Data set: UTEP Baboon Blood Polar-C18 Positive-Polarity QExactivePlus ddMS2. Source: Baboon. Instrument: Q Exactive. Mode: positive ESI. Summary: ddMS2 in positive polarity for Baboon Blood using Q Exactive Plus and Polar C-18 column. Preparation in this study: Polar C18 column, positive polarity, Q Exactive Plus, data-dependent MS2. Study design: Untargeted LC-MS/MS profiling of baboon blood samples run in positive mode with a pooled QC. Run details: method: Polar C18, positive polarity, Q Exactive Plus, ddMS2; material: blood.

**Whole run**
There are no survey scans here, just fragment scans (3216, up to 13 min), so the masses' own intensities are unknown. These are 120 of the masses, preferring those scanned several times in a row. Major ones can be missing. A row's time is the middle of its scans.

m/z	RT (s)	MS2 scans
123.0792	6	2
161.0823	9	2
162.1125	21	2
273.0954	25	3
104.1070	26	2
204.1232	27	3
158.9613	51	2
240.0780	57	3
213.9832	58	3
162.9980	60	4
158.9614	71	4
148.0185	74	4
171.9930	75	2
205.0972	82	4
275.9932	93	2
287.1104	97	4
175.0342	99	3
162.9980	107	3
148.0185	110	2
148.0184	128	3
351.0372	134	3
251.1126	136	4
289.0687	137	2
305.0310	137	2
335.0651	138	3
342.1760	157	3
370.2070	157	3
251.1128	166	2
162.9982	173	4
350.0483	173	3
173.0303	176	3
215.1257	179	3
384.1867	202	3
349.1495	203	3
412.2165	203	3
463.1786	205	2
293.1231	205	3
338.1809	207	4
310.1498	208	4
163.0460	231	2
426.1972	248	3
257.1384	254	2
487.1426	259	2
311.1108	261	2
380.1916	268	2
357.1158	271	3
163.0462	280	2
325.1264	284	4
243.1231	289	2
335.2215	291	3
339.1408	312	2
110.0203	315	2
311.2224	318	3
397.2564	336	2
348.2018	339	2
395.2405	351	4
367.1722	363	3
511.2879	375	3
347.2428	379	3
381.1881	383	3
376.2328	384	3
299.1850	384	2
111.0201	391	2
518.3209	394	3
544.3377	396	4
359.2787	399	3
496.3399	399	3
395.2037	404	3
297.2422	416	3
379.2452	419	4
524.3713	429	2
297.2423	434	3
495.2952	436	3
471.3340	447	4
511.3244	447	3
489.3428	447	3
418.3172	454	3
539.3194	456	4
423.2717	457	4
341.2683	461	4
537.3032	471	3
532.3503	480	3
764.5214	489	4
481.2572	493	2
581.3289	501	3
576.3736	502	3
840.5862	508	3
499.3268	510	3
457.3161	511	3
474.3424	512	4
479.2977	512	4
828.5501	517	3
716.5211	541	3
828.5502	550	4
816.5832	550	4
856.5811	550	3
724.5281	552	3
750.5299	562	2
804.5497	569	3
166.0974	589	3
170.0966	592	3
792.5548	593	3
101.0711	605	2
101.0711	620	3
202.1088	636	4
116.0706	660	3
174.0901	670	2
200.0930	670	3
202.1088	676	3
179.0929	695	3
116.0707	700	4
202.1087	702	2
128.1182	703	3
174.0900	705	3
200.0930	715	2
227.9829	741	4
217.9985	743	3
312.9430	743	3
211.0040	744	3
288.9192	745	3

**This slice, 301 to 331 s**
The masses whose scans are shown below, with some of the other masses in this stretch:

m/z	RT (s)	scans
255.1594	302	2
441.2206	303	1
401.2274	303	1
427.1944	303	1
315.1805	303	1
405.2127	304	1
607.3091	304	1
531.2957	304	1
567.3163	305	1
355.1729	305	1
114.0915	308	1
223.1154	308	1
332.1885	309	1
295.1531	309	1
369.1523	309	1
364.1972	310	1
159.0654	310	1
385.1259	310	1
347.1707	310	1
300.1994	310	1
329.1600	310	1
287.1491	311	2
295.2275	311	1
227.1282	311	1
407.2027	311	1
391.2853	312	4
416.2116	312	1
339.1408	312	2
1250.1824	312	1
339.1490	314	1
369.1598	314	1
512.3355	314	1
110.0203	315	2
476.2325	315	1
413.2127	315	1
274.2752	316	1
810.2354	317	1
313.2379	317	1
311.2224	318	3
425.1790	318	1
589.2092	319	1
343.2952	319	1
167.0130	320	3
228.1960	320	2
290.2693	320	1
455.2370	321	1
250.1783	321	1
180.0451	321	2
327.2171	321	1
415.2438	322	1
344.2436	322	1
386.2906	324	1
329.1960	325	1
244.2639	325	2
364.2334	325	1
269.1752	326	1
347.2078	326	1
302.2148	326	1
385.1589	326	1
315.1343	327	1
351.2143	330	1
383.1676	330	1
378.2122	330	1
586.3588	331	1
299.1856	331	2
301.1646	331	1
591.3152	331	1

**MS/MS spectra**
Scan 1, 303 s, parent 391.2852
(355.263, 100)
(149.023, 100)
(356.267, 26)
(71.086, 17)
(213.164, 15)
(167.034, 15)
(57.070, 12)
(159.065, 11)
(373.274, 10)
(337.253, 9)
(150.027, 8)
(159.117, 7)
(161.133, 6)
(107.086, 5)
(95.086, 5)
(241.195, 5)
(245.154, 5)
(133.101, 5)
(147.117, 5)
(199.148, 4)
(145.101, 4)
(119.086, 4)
Ion formula C24H39O4+; adduct and structure open. Confidence 1.00. Likely class: Steroids and steroid derivatives.

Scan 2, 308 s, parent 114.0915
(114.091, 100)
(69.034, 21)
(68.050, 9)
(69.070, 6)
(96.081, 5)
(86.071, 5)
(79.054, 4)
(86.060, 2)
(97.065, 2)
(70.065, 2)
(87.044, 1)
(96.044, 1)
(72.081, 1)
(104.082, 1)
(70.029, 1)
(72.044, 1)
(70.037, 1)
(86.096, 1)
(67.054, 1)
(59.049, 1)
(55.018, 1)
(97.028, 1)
Ion formula C6H12NO+; adduct and structure open. Confidence 1.00.

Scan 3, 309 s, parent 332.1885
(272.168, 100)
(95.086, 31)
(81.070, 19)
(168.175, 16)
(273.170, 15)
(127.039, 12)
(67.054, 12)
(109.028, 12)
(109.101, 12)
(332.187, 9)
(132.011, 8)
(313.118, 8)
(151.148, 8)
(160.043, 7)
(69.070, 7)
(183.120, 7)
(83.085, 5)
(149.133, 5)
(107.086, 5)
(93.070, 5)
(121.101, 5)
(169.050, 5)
Tentative formulas, best first: C16H30NO4S+ 0.67. Top candidate: [M+H]+ of C16H29NO4S. Mass differences fit C2H4O2 to 272.168. Low-mass fragments fit 168.175 C11H22N+, 127.039 C6H7O3+, 95.086 C7H11+, 81.070 C6H9+, 67.054 C5H7+.

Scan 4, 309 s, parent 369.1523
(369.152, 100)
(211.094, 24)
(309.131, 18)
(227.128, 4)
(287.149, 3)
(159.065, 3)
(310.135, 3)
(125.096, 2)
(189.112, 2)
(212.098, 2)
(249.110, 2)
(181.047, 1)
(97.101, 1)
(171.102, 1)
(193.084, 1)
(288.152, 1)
Ion C16H26NaO8+, likely [M+Na]+ of C16H26O8; structure open. Confidence 0.99.

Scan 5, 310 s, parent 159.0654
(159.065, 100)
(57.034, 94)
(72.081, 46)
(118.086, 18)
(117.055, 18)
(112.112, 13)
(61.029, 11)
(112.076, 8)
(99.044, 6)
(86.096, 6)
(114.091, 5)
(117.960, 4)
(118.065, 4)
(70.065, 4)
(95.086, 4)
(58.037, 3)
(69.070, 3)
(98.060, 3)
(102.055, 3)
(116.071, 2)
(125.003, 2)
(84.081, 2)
Ion formula C7H11O4+; adduct and structure open. Possibly formed in the source. Confidence 0.98.

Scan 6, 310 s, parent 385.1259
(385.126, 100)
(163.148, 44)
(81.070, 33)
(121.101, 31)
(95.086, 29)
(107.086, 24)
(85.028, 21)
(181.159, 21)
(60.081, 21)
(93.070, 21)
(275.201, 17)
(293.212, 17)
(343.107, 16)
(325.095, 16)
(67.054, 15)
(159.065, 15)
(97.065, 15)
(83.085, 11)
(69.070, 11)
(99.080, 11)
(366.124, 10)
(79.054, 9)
Elutes with scan 4, and together they fit one molecule, C16H26O8, as [M+Na]+ there and [M+K]+ here. So this ion is probably C16H26KO8+.

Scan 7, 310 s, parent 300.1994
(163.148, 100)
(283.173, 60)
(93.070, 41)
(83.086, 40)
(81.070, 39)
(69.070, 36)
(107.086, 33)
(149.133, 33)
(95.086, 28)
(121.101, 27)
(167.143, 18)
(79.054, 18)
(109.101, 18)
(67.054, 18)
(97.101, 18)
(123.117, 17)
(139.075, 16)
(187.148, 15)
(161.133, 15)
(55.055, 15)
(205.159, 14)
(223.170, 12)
Ion formula C16H30NO2S+; adduct and structure open. Confidence 0.93.

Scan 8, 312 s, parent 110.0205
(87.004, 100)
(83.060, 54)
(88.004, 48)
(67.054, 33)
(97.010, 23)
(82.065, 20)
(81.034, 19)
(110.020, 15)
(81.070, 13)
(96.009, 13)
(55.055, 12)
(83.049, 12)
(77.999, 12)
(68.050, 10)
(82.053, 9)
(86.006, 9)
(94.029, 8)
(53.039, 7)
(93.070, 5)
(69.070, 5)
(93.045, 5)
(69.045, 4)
Likely inorganic or metal-containing ion. This scan alone may not settle the call. Confidence 0.89.

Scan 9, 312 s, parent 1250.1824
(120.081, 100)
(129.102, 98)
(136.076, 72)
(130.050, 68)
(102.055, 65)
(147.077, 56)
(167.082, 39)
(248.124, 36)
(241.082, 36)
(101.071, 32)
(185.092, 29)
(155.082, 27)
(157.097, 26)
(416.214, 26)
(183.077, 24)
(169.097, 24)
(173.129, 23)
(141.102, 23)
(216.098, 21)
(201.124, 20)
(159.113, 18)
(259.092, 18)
Low-mass fragments fit 136.076 C8H10NO+, 130.050 C5H8NO3+, 129.102 C6H13N2O+, 120.081 C8H10N+, 102.055 C4H8NO2+.

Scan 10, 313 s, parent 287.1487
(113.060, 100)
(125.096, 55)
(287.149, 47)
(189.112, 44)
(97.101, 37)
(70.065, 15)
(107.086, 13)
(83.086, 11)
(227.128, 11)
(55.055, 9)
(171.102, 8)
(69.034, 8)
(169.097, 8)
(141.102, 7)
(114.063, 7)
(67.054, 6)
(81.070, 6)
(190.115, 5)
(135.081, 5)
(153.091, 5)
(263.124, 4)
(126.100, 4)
Mass differences fit C2H4O2 to 227.128, C6H10O5 to 125.096, C6H12O6 to 107.086. Low-mass fragments fit 125.096 C8H13O+, 113.060 C6H9O2+, 107.086 C8H11+, 97.101 C7H13+, 70.065 C4H8N+.

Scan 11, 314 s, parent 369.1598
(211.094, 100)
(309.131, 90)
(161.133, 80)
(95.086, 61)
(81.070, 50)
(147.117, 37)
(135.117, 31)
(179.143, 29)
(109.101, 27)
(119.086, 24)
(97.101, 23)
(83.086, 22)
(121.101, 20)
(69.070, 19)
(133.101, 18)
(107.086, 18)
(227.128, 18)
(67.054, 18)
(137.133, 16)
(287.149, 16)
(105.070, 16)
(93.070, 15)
Low-mass fragments fit 161.133 C12H17+, 147.117 C11H15+, 135.117 C10H15+, 95.086 C7H11+, 81.070 C6H9+.

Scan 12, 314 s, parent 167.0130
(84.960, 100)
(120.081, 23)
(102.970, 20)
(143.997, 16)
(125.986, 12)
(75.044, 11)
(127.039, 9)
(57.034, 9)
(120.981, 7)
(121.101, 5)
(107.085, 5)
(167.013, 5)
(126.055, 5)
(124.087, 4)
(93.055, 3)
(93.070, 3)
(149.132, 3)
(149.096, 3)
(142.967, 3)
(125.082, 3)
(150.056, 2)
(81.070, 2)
Likely calcium adduct ion: CaC5H7N2O2+. Confidence 0.86.

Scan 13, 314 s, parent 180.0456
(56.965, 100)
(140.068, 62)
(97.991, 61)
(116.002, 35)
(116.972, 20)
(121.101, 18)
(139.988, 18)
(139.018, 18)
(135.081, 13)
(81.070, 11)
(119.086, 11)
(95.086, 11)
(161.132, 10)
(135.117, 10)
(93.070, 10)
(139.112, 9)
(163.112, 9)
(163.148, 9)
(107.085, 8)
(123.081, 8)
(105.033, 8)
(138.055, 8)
Unknown.

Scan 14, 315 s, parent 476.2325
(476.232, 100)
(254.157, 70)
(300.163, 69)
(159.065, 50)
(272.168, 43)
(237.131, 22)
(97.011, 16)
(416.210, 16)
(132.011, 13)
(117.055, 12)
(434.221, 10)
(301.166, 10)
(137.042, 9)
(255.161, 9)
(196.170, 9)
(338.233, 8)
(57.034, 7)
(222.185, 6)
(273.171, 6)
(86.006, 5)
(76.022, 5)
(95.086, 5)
Low-mass fragments fit 159.065 C7H11O4+, 117.055 C5H9O3+, 95.086 C7H11+, 57.034 C3H5O+.

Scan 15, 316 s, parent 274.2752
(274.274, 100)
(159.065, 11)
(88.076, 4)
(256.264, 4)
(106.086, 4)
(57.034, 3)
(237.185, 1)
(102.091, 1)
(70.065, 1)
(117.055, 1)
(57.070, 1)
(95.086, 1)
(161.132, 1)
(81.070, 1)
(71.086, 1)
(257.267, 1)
Tentative composition C16H36NO2+. This scan alone may not settle the call. Confidence 0.85.

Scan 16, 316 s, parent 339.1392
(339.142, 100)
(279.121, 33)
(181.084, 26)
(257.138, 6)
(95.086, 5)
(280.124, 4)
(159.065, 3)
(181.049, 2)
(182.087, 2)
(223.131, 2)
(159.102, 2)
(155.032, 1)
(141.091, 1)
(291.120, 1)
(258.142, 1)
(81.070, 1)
Low-mass fragments fit 159.065 C7H11O4+, 95.086 C7H11+.

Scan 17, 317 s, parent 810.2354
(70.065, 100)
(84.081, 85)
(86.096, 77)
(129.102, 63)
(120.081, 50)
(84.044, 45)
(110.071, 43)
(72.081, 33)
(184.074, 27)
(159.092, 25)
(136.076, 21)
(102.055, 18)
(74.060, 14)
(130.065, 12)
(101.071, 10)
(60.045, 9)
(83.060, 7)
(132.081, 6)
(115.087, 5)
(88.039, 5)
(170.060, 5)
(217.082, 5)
Low-mass fragments fit 129.102 C6H13N2O+, 120.081 C8H10N+, 86.096 C5H12N+, 84.081 C5H10N+, 70.065 C4H8N+.

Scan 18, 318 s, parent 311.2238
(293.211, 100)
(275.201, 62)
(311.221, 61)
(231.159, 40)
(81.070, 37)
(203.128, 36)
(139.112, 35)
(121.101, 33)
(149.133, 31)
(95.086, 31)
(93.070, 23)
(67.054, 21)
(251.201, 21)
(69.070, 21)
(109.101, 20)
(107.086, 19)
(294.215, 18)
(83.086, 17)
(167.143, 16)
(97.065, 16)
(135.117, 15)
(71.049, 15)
Low-mass fragments fit 149.133 C11H17+, 139.112 C9H15O+, 121.101 C9H13+, 95.086 C7H11+, 81.070 C6H9+.

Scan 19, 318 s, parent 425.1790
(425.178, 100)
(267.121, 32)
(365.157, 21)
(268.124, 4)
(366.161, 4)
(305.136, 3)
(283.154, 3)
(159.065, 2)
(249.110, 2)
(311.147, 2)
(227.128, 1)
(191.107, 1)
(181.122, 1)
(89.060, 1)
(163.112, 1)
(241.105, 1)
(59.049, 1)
Mass differences fit C2H4O2 to 365.157. Low-mass fragments fit 159.065 C7H11O4+.

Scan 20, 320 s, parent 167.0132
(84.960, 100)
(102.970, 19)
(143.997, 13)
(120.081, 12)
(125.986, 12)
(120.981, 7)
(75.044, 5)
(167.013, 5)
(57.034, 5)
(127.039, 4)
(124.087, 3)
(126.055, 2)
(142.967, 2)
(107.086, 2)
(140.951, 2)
Likely inorganic or metal-containing ion. Confidence 0.80.

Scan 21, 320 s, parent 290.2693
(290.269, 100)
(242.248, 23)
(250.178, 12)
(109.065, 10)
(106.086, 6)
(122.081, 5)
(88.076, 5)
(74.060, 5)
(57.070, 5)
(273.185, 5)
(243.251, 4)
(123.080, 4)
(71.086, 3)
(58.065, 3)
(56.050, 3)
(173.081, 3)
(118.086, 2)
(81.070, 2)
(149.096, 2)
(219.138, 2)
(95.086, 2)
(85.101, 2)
Tentative composition C16H36NO3+. Confidence 0.84.
Chance of each structure for C16H32O3 [M+NH4]+:
- hydroxyhexadecanoate, CCCCCCCCCCCCCCC(O)C(=O)O 0.07
- 16-hydroxypalmitic acid, O=C(O)CCCCCCCCCCCCCCCO 0.04
- not listed 0.89

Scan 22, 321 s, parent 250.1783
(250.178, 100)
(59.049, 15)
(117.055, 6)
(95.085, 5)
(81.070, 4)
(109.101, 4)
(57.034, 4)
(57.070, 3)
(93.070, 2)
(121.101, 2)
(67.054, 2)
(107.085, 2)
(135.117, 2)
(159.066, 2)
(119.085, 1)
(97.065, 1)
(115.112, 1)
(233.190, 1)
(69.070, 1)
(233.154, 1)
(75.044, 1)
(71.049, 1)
Tentatively 13-aminotridec-8-enoic acid, NCCCCC=CCCCCCCC(=O)O or a related isomer (C13H25NO2, [M+Na]+). Confidence 0.57. Likely class: Fatty Acyls. Another ion of the same compound would help confirm this.

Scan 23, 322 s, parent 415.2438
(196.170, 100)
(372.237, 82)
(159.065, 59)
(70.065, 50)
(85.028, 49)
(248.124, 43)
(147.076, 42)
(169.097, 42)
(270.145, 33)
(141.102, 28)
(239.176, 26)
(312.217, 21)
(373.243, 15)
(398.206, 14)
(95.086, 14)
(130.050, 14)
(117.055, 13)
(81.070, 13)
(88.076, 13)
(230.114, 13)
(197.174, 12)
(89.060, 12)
Tentative formulas, best first: C20H35N2O7+ 0.49; C19H32N6NaO3+ 0.21. Mass differences fit HNCO to 372.237. Low-mass fragments fit 169.097 C8H13N2O2+, 159.065 C7H11O4+, 147.076 C5H11N2O3+, 85.028 C4H5O2+, 70.065 C4H8N+.

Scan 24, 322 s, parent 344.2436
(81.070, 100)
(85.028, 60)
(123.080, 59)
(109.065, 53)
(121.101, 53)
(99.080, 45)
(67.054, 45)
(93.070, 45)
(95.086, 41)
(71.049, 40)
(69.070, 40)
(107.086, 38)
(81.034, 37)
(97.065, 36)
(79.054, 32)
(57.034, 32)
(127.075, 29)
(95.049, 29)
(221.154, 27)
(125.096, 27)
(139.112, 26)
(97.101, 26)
Tentative composition C18H34NO5+. Confidence 0.80.

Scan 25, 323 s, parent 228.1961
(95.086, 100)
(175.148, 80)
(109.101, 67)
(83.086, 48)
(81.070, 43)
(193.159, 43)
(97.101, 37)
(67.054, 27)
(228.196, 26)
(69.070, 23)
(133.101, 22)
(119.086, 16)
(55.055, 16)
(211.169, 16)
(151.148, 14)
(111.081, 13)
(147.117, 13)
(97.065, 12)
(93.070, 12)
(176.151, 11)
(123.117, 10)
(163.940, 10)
Comes out with scan 22, and together they fit one molecule, C13H25NO2, as [M+Na]+ there and [M+H]+ here. So this ion is probably C13H26NO2+.

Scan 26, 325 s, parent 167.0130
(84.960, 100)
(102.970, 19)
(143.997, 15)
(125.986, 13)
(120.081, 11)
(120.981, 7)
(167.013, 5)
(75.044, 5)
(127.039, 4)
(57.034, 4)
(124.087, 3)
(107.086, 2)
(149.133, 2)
Likely inorganic or metal-containing ion. Confidence 0.80.

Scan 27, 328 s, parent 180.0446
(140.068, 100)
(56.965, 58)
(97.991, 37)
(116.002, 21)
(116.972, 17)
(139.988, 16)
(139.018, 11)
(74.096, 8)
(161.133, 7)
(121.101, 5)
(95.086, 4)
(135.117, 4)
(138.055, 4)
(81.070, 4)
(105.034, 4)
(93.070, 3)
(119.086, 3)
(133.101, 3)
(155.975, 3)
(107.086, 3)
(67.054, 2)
Unassigned.

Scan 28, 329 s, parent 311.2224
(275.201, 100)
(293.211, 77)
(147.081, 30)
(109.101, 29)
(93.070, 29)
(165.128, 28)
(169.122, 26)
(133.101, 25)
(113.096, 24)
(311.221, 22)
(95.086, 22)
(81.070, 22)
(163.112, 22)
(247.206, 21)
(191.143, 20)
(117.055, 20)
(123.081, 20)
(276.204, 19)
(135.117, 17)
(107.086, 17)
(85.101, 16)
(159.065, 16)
Ion formula C18H31O4+; adduct and structure open. Confidence 0.97.

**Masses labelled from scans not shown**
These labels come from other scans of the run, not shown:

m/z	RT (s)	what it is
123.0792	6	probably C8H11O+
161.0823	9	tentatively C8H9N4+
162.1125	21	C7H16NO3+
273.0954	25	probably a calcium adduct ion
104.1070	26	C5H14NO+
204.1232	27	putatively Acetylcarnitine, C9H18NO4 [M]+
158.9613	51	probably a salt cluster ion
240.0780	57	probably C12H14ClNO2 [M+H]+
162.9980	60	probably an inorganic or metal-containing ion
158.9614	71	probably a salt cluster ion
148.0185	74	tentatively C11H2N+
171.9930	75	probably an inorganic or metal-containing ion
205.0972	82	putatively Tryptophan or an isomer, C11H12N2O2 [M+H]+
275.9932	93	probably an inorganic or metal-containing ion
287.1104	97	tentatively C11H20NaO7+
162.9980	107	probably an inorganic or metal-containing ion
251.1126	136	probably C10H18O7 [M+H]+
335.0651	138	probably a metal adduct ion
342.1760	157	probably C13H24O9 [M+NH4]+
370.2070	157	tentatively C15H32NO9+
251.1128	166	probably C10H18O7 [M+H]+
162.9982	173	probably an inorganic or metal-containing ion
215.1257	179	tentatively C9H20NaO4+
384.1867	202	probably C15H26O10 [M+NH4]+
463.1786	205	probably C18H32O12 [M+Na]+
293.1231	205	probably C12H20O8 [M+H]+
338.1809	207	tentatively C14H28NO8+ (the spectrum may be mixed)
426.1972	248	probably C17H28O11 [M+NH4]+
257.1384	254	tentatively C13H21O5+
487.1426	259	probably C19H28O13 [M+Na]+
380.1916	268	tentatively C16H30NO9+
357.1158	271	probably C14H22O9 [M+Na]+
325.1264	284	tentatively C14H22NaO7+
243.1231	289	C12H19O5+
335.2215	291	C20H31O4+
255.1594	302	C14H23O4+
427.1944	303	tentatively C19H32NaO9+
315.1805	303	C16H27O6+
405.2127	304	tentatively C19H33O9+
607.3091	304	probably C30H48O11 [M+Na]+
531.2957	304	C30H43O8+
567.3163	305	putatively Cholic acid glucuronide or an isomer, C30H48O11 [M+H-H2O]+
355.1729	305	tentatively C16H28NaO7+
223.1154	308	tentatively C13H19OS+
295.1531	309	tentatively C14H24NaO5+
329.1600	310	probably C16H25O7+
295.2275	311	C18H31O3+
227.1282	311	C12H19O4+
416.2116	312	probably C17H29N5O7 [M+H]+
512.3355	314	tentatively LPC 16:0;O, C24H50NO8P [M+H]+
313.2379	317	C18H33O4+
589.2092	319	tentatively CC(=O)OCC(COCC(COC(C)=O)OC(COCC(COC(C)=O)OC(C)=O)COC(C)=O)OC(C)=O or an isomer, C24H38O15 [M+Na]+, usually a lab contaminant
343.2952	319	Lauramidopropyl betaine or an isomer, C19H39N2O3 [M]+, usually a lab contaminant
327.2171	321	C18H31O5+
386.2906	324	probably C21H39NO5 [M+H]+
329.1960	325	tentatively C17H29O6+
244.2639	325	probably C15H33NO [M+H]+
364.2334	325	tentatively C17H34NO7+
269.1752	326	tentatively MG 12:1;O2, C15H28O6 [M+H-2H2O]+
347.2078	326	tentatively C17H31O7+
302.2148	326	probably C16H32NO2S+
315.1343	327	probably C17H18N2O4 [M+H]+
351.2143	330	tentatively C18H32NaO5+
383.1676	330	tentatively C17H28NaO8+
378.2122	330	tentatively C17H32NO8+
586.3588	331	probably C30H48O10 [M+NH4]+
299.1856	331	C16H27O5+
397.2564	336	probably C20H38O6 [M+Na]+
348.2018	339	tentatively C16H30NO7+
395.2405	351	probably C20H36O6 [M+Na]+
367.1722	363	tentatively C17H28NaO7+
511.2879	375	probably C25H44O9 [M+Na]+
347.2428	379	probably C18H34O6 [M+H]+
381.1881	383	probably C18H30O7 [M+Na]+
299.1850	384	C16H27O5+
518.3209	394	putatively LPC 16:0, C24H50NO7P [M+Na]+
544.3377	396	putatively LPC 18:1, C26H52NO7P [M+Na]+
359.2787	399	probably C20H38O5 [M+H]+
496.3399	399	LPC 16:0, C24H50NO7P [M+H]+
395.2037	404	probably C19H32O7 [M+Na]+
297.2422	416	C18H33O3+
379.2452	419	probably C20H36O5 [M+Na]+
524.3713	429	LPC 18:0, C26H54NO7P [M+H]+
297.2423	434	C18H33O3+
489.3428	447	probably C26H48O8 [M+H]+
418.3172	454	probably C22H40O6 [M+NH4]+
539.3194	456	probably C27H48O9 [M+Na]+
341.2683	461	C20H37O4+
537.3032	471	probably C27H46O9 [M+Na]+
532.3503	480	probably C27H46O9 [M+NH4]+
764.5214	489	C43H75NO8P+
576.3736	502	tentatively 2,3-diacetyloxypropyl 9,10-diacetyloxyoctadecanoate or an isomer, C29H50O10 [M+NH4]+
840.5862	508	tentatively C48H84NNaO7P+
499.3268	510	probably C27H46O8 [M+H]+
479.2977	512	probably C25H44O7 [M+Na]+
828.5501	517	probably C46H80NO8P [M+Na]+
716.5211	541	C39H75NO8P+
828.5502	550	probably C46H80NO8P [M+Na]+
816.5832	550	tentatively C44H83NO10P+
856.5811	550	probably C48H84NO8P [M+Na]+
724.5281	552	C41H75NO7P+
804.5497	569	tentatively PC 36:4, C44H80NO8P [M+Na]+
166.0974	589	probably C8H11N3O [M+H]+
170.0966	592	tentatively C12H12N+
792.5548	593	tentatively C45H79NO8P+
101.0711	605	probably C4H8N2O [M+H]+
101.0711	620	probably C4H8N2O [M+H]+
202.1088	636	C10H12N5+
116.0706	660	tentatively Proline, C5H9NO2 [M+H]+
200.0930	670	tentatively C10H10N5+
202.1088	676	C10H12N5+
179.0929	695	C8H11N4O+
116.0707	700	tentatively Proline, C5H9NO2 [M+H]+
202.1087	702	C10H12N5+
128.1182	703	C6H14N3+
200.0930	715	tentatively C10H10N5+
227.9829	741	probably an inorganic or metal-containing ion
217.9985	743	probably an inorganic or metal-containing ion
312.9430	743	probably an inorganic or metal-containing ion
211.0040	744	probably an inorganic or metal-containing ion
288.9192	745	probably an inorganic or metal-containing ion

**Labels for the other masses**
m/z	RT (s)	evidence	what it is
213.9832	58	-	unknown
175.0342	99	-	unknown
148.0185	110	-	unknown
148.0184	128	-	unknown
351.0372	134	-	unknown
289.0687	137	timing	probably [M+K]+ of the molecule that gives 251.1126 (C10H18O7)
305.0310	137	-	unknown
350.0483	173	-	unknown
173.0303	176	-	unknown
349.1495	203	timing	probably [M+H-H2O]+ of the molecule that gives 384.1867 (C15H26O10)
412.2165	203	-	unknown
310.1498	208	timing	probably [M+NH4]+ of the molecule that gives 293.1231 (C12H20O8)
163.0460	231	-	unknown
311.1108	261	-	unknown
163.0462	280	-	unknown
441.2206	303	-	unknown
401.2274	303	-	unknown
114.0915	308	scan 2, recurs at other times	C6H12NO+ (perhaps background, or a peak's tail)
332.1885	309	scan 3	unknown
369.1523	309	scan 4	probably C16H26O8 [M+Na]+
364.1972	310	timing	probably [M+NH4]+ of the molecule that gives 369.1523 (C16H26O8)
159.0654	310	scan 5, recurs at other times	C7H11O4+ (perhaps background, or a peak's tail)
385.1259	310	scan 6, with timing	probably [M+K]+ of the molecule that gives 369.1523 (C16H26O8)
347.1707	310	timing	probably [M+H]+ of the molecule that gives 369.1523 (C16H26O8)
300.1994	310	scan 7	C16H30NO2S+
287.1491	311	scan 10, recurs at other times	unknown (perhaps background, or a peak's tail)
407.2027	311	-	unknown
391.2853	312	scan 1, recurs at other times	C24H39O4+ (perhaps background, or a peak's tail)
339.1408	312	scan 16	unknown
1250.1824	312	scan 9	unknown
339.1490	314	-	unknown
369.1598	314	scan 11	unknown
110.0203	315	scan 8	probably an inorganic or metal-containing ion
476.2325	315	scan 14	unknown
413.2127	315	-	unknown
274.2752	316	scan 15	tentatively C16H36NO2+
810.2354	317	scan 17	unknown
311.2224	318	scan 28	C18H31O4+
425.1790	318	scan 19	unknown
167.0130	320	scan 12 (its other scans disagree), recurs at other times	probably a calcium adduct ion (perhaps background, or a peak's tail)
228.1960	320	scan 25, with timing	probably [M+H]+ of the molecule that gives 250.1783 (tentatively 13-aminotridec-8-enoic acid or an isomer)
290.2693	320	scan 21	tentatively C16H36NO3+
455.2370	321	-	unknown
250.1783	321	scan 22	tentatively 13-aminotridec-8-enoic acid or an isomer, C13H25NO2 [M+Na]+
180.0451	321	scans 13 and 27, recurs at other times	unknown (perhaps background, or a peak's tail)
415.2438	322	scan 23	unknown
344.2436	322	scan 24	tentatively C18H34NO5+
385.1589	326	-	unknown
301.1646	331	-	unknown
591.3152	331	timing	probably [M+Na]+ of the molecule that gives 586.3588 (C30H48O10)
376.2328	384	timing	probably [M+NH4]+ of the molecule that gives 381.1881 (C18H30O7)
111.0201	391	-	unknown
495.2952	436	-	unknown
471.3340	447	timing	probably [M+H-H2O]+ of the molecule that gives 489.3428 (C26H48O8)
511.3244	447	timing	probably [M+Na]+ of the molecule that gives 489.3428 (C26H48O8)
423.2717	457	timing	probably [M+Na]+ of the molecule that gives 418.3172 (C22H40O6)
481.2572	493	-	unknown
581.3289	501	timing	probably [M+Na]+ of the molecule that gives 576.3736 (C29H50O10)
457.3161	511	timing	probably [M+H]+ of the molecule that gives 479.2977 (C25H44O7)
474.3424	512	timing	probably [M+NH4]+ of the molecule that gives 479.2977 (C25H44O7)
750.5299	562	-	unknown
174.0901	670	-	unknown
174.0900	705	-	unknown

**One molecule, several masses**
- At 136 s, 2 masses probably come from one molecule, C10H18O7: 251.1126 [M+H]+ and 289.0687 [M+K]+.
- At 202 s, 2 masses probably come from one molecule, C15H26O10: 384.1867 [M+NH4]+ and 349.1495 [M+H-H2O]+.
- At 205 s, 2 masses probably come from one molecule, C12H20O8: 293.1231 [M+H]+ and 310.1498 [M+NH4]+.
- At 309 s, 4 masses probably come from one molecule, C16H26O8: 369.1523 [M+Na]+, 347.1707 [M+H]+, 364.1972 [M+NH4]+ and 385.1259 [M+K]+.
- At 321 s, 2 masses probably come from one molecule, tentatively 13-aminotridec-8-enoic acid or an isomer (C13H25NO2): 250.1783 [M+Na]+ and 228.1960 [M+H]+.
- At 331 s, 2 masses probably come from one molecule, C30H48O10: 586.3588 [M+NH4]+ and 591.3152 [M+Na]+.
- At 383 s, 2 masses probably come from one molecule, C18H30O7: 381.1881 [M+Na]+ and 376.2328 [M+NH4]+.
- At 447 s, 3 masses probably come from one molecule, C26H48O8: 489.3428 [M+H]+, 511.3244 [M+Na]+ and 471.3340 [M+H-H2O]+.
- At 454 s, 2 masses probably come from one molecule, C22H40O6: 418.3172 [M+NH4]+ and 423.2717 [M+Na]+.
- At 502 s, 2 masses probably come from one molecule, tentatively 2,3-diacetyloxypropyl 9,10-diacetyloxyoctadecanoate or an isomer (C29H50O10): 576.3736 [M+NH4]+ and 581.3289 [M+Na]+.
- At 512 s, 3 masses probably come from one molecule, C25H44O7: 479.2977 [M+Na]+, 457.3161 [M+H]+ and 474.3424 [M+NH4]+.